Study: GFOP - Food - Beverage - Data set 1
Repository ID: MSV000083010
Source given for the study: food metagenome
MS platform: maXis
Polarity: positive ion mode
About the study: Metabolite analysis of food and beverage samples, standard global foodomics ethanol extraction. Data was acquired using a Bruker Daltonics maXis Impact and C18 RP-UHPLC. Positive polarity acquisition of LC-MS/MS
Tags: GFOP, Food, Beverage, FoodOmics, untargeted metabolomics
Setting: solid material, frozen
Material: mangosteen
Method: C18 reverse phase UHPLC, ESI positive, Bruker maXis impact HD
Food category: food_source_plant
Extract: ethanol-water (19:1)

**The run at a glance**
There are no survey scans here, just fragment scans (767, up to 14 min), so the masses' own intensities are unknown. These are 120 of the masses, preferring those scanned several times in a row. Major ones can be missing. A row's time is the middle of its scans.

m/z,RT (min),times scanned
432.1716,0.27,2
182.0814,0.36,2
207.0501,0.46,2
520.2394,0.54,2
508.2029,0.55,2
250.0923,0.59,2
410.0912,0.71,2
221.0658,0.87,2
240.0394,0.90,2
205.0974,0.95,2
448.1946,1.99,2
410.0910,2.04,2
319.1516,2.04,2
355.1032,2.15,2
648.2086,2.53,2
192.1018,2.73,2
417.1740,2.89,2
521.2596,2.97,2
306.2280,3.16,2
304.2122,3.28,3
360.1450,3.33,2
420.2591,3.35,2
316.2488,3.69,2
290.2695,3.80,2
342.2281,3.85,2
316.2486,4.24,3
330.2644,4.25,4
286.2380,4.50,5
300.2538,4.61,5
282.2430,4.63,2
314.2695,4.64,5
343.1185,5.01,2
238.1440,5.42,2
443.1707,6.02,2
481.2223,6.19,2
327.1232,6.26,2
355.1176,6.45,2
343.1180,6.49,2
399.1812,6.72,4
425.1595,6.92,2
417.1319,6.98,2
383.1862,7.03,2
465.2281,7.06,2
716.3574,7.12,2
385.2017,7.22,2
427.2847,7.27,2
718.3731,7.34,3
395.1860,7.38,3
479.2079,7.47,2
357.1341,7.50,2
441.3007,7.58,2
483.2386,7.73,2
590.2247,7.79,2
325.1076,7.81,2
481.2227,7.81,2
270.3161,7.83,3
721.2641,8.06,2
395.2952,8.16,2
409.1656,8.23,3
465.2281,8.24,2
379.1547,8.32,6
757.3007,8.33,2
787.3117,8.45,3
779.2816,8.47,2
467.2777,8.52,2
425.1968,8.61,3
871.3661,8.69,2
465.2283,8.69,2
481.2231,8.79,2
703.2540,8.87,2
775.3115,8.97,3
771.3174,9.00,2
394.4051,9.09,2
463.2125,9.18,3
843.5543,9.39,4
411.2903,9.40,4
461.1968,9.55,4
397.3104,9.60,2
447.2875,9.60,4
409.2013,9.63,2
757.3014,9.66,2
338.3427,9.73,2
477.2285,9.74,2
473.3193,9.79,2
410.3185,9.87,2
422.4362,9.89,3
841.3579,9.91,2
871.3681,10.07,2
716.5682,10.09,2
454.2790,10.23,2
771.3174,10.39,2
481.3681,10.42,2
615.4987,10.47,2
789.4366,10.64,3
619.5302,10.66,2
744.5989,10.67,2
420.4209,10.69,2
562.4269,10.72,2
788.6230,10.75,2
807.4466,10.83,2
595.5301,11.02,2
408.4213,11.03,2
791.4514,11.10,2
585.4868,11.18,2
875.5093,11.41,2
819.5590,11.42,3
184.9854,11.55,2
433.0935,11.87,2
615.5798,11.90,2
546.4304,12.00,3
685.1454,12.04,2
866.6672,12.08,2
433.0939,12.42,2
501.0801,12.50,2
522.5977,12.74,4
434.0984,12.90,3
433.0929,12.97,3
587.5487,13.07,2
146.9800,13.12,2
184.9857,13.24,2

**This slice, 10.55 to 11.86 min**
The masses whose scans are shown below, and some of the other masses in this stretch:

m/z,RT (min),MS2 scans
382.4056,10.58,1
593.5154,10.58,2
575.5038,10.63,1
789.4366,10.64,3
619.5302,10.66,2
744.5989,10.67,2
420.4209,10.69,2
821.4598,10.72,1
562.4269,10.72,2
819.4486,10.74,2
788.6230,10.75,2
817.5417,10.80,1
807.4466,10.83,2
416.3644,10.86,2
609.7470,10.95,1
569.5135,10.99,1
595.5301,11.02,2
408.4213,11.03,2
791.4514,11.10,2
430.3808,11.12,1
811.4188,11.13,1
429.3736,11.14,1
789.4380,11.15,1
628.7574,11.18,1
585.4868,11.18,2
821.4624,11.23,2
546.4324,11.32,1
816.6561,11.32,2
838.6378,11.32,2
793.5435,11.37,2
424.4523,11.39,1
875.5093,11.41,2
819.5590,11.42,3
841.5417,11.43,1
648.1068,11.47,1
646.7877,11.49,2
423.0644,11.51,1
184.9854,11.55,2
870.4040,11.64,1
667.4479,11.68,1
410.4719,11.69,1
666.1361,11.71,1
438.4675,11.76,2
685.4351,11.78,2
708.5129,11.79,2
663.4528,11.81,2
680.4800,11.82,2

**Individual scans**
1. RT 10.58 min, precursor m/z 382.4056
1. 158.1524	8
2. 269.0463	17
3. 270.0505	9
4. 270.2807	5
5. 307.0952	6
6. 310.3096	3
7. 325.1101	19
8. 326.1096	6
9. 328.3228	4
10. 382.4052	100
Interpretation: Tentative composition C25H52NO+. This scan alone may not settle the call.

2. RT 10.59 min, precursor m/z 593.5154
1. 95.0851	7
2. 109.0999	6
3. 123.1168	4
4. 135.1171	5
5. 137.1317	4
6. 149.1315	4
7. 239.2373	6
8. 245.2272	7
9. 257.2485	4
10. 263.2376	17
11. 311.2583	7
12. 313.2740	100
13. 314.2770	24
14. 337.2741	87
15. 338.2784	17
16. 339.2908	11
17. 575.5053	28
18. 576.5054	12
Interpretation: Tentative composition C37H69O5+.
Peak formulas, by exact mass: 95.0851 = C7H11+; 123.1168 = C9H15+; 135.1171 = C10H15+; 239.2373 = C16H31O+; 245.2272 = C18H29+; 257.2485 = C16H33O2+; 263.2376 = C18H31O+; 311.2583 = C19H35O3+; 313.2740 = C19H37O3+; 337.2741 = C21H37O3+; 339.2908 = C21H39O3+; 575.5053 = C37H67O4+ loss of H2O

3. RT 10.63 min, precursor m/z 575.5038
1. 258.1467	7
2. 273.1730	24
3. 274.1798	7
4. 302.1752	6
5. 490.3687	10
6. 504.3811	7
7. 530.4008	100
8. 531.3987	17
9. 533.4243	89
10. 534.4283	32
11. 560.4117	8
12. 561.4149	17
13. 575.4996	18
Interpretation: Ion formula C37H67O4+; adduct and structure open. This scan alone may not settle the call. Some main peaks are unassigned, so the spectrum may be mixed.

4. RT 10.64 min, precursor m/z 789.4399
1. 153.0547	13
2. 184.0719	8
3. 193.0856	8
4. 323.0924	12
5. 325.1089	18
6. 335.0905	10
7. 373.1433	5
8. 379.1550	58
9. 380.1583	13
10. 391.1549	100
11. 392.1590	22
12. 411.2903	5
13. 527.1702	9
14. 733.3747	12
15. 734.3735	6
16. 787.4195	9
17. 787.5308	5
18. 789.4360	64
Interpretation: Losses from the precursor: C4H8 to 733.3747. Small ions: 153.0547 C8H9O3+.

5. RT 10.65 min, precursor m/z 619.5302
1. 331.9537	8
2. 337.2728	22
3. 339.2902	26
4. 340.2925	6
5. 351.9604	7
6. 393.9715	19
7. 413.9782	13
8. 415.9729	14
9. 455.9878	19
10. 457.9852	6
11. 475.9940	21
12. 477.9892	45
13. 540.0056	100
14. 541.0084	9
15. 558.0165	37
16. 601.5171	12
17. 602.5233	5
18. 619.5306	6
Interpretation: Tentative composition C39H71O5+. Some main peaks are unassigned, so the spectrum may be mixed.

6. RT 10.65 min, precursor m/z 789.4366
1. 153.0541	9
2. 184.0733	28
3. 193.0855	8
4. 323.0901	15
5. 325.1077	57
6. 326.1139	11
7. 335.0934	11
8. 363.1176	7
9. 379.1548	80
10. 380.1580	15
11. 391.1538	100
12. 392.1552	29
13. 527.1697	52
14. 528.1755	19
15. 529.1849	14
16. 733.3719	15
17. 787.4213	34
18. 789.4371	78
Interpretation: Losses from the precursor: C4H8 to 733.3719.

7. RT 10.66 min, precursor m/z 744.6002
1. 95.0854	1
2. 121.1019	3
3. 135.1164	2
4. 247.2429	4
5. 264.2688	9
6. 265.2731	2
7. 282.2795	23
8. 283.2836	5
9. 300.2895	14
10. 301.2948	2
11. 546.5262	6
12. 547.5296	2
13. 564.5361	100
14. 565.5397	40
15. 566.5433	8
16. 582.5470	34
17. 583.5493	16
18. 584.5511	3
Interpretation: Lipid HexCer 36:1;O3 (C42H81NO9, [M+H]+); chains and positions are not fixed. Estimated probability 0.98.
Peak formulas, by exact mass: 264.2688 = C18H34N+; 282.2795 = C18H36NO+; 300.2895 = C18H38NO2+; 546.5262 = C36H68NO2+; 564.5361 = C36H70NO3+; 582.5470 = C36H72NO4+

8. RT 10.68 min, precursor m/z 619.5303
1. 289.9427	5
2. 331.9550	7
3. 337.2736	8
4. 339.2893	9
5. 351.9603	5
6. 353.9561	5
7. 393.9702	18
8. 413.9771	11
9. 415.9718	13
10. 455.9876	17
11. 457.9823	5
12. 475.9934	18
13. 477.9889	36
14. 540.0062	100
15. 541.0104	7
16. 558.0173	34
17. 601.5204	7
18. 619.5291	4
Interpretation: Tentative composition C39H71O5+. Some main peaks are unassigned, so the spectrum may be mixed.

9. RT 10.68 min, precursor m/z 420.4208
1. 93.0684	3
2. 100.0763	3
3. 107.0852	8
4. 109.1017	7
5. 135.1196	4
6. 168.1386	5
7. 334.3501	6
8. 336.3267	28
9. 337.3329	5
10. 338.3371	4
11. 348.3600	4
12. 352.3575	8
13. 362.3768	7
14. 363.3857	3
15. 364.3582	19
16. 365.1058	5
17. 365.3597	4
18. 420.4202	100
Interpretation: Formula candidates: C28H54NO+ 0.93. Top candidate: [M+H]+ of C28H53NO. Assuming C28H54NO+: assigned product ions: 364.3582 C24H46NO+, 362.3768 C25H48N+, 352.3575 C23H46NO+, 336.3267 C22H42NO+, 168.1386 C10H18NO+, 109.1017 C8H13+, 107.0852 C8H11+, 100.0763 C5H10NO+. Losses from the precursor: C4H8 to 364.3582, C5H8 to 352.3575.

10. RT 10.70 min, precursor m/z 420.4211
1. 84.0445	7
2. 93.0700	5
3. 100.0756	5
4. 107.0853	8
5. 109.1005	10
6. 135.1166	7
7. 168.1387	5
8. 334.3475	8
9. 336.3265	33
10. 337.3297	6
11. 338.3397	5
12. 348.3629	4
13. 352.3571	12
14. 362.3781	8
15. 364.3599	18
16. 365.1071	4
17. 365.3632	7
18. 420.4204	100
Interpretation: Losses from the precursor: C5H8 to 352.3571. Small ions: 168.1387 C10H18NO+, 135.1166 C10H15+, 109.1005 C8H13+, 107.0853 C8H11+, 100.0756 C5H10NO+, 93.0700 C7H9+, 84.0445 C4H6NO+. Commonly read as 84.0445 (glutamate or glutamine fragment), though other structures fit.

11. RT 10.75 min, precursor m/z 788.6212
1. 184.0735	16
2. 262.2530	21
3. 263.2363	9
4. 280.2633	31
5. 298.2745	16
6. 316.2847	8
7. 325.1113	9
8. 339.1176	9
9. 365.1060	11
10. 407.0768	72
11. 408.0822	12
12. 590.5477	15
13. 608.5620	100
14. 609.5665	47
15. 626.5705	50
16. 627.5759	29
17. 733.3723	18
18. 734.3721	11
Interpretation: Likely formula C44H85NO10 ([M+H]+, ion C44H86NO10+). Estimated probability 0.71.
Peak formulas, by exact mass: 262.2530 = C18H32N+; 263.2363 = C18H31O+; 280.2633 = C18H34NO+; 298.2745 = C18H36NO2+; 316.2847 = C18H38NO3+; 608.5620 = C38H74NO4+; 626.5705 = C38H76NO5+

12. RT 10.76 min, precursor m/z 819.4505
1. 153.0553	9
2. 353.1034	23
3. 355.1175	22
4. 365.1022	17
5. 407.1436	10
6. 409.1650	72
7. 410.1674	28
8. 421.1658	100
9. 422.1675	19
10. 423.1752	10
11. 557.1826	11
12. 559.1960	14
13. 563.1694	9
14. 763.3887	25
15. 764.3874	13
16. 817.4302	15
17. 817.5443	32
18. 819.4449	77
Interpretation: Losses from the precursor: C4H8 to 763.3887. Small ions: 153.0553 C8H9O3+.

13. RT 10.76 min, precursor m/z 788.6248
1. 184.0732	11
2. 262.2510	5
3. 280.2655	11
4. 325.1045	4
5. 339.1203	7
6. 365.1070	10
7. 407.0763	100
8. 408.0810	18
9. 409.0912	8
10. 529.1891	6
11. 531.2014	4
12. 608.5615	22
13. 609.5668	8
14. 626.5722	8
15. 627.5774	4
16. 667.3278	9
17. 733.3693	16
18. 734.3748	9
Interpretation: Tentative composition C44H86NO10+.

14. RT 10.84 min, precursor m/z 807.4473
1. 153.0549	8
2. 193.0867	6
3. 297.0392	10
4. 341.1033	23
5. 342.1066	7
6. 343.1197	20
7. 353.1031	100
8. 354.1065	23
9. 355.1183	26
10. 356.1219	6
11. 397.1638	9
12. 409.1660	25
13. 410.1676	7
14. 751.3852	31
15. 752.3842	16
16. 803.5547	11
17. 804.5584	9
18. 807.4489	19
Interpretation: Losses from the precursor: C4H8 to 751.3852. Small ions: 153.0549 C8H9O3+.

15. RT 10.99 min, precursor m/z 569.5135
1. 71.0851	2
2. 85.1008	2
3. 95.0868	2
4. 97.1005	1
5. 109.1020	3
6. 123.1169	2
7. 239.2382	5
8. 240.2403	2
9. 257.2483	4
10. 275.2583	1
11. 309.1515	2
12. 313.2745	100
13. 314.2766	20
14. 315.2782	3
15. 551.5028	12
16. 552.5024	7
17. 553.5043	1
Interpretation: Likely formula C35H68O5 ([M+H]+, ion C35H69O5+). Estimated probability 0.99.
Peak formulas, by exact mass: 313.2745 = C19H37O3+; 551.5028 = C35H67O4+ loss of H2O

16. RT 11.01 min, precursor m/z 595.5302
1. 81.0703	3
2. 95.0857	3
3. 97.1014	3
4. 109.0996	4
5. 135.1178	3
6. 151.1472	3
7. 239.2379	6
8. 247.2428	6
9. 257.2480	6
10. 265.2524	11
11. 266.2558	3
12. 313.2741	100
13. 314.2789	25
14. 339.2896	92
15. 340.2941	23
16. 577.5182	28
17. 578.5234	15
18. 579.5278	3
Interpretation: Tentative composition C37H71O5+.
Peak formulas, by exact mass: 239.2379 = C16H31O+; 247.2428 = C18H31+; 257.2480 = C16H33O2+; 265.2524 = C18H33O+; 313.2741 = C19H37O3+; 339.2896 = C21H39O3+; 577.5182 = C37H69O4+ loss of H2O

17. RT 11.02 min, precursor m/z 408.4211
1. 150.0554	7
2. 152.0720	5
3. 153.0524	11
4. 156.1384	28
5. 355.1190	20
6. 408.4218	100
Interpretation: Ion formula C27H54NO+; adduct and structure open. This scan alone may not settle the call.

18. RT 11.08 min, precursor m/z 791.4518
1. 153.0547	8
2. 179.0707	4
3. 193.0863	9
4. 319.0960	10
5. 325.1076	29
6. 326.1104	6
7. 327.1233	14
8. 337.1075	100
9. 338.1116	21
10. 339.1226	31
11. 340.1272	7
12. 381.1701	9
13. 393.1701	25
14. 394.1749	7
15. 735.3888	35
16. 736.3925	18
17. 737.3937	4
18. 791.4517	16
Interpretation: Losses from the precursor: C4H8 to 735.3888. Small ions: 153.0547 C8H9O3+.

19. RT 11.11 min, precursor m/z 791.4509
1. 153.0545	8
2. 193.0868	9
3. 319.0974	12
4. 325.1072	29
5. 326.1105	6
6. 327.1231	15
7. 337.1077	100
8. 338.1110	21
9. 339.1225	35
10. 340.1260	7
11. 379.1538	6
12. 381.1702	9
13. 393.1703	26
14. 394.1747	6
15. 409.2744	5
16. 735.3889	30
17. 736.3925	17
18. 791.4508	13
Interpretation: Losses from the precursor: C4H8 to 735.3889. Small ions: 153.0545 C8H9O3+.

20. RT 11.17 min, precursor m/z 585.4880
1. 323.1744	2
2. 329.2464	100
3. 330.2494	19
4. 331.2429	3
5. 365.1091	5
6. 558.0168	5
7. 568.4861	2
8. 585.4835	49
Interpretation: Formula candidates: C38H65O4+ 0.32.

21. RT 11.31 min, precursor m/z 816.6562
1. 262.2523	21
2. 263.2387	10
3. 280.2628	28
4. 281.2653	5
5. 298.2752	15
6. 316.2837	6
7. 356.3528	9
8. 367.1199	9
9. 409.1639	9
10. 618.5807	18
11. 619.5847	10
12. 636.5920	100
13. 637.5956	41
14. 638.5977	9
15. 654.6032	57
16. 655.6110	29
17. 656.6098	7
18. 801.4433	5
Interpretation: A weak lead: HexCer 40:1;O4, C46H89NO10, [M+H]+. Estimated probability 0.66.
Peak formulas, by exact mass: 262.2523 = C18H32N+; 280.2628 = C18H34NO+; 298.2752 = C18H36NO2+; 316.2837 = C18H38NO3+; 356.3528 = C22H46NO2+; 618.5807 = C40H76NO3+; 636.5920 = C40H78NO4+; 654.6032 = C40H80NO5+

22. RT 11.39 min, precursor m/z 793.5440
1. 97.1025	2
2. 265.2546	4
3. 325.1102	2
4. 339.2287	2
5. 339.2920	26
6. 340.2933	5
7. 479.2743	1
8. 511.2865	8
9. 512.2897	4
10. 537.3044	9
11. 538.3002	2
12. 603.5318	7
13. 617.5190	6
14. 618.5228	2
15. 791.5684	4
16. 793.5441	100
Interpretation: Tentative composition C43H78NaO11+.

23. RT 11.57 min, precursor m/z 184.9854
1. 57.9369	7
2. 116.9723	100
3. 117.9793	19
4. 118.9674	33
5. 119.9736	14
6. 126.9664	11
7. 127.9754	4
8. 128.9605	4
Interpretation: Likely inorganic or metal-containing ion. Estimated probability 0.80.

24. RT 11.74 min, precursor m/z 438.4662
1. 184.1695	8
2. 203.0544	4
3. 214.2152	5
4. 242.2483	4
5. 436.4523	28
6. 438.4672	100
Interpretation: Tentative composition C29H60NO+. This scan alone may not settle the call.

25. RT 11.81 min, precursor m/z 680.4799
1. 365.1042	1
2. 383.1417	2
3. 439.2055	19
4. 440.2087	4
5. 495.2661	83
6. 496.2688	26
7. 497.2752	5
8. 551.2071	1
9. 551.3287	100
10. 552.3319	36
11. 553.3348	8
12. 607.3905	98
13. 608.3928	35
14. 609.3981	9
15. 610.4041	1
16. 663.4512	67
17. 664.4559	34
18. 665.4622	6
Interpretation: Likely Tris(2,4-di-tert-butylphenyl)phosphate, CC(C)(C)c1ccc(OP(=O)(Oc2ccc(C(C)(C)C)cc2C(C)(C)C)Oc2ccc(C(C)(C)C)cc2C(C)(C)C)c(C(C)(C)C)c1 (C42H63O4P, [M+NH4]+). Estimated probability 0.80. Class: Organic phosphoric acids and derivatives.
Peak formulas, by exact mass: 495.2661 = C30H40O4P+; 551.3287 = C34H48O4P+; 607.3905 = C38H56O4P+ loss of C4H11N; 663.4512 = C42H64O4P+ loss of NH3
Structure candidates for C42H63O4P [M+NH4]+, most likely first: Tris(2,4-di-tert-butylphenyl)phosphate, CC(C)(C)c1ccc(OP(=O)(Oc2ccc(C(C)(C)C)cc2C(C)(C)C)Oc2ccc(C(C)(C)C)cc2C(C)(C)C)c(C(C)(C)C)c1 (0.80); not listed (0.20)

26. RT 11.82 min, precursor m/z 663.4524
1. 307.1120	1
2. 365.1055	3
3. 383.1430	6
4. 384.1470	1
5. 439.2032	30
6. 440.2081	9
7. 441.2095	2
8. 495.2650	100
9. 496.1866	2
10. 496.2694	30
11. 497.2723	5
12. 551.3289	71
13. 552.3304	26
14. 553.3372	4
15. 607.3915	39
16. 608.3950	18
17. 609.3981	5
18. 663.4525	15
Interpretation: Comes out with scan 25, and the two masses fit one molecule, C42H63O4P, as [M+NH4]+ there and [M+H]+ here. [M+H]+, C42H63O4P, CC(C)(C)c1ccc(OP(=O)(Oc2ccc(C(C)(C)C)cc2C(C)(C)C)Oc2ccc(C(C)(C)C)cc2C(C)(C)C)c(C(C)(C)C)c1, Tris(2,4-di-tert-butylphenyl)phosphate [level 2]. Belongs to Organic acids and derivatives / Organic phosphoric acids and derivatives.
Peak formulas, by exact mass: 439.2032 = C26H32O4P+; 495.2650 = C30H40O4P+; 551.3289 = C34H48O4P+; 607.3915 = C38H56O4P+ loss of C4H8; 663.4525 = C42H64O4P+ precursor

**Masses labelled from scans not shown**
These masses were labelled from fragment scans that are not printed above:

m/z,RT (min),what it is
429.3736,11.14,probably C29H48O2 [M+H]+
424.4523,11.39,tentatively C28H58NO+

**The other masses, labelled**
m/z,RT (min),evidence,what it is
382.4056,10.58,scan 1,tentatively C25H52NO+
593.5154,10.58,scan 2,tentatively C37H69O5+
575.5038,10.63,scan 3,probably C37H67O4+ (the spectrum may be mixed)
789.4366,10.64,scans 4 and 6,unlabelled
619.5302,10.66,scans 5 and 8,tentatively C39H71O5+ (the spectrum may be mixed)
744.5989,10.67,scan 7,"HexCer 36:1;O3, C42H81NO9 [M+H]+"
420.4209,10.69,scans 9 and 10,unlabelled
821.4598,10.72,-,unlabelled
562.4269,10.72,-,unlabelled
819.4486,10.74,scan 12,unlabelled
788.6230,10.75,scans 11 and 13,probably C44H85NO10 [M+H]+
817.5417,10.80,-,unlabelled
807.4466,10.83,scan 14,unlabelled
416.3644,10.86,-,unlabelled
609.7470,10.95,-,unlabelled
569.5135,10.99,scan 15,probably C35H68O5 [M+H]+
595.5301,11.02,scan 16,tentatively C37H71O5+
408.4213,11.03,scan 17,probably C27H54NO+
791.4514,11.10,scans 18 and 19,unlabelled
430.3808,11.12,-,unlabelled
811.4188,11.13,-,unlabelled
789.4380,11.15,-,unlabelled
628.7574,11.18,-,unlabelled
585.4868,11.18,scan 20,unlabelled
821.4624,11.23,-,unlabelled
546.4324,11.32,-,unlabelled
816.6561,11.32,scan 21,"tentatively HexCer 40:1;O4, C46H89NO10 [M+H]+"
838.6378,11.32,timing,probably [M+Na]+ of the molecule that gives 816.6561 (tentatively HexCer 40:1;O4)
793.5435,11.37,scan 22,tentatively C43H78NaO11+
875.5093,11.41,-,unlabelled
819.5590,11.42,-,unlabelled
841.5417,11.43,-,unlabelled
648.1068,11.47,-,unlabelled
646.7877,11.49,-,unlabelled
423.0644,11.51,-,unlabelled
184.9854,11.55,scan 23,probably an inorganic or metal-containing ion
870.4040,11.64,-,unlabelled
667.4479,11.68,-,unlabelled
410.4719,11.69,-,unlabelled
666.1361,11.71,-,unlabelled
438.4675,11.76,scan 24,tentatively C29H60NO+
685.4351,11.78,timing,"probably [M+Na]+ of the molecule that gives 663.4528 (putatively Tris(2,4-di-tert-butylphenyl)phosphate), usually a lab contaminant"
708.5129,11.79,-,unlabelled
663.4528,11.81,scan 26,"putatively Tris(2,4-di-tert-butylphenyl)phosphate, C42H63O4P [M+H]+, usually a lab contaminant"
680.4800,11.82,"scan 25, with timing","probably [M+NH4]+ of the molecule that gives 663.4528 (putatively Tris(2,4-di-tert-butylphenyl)phosphate), usually a lab contaminant"

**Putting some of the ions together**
- At 11.32 min, 2 masses probably come from one molecule, tentatively HexCer 40:1;O4 (C46H89NO10): 816.6561 [M+H]+ and 838.6378 [M+Na]+.
- At 11.81 min, 3 masses probably come from one molecule, putatively Tris(2,4-di-tert-butylphenyl)phosphate (C42H63O4P), usually a lab contaminant: 663.4528 [M+H]+, 685.4351 [M+Na]+ and 680.4800 [M+NH4]+.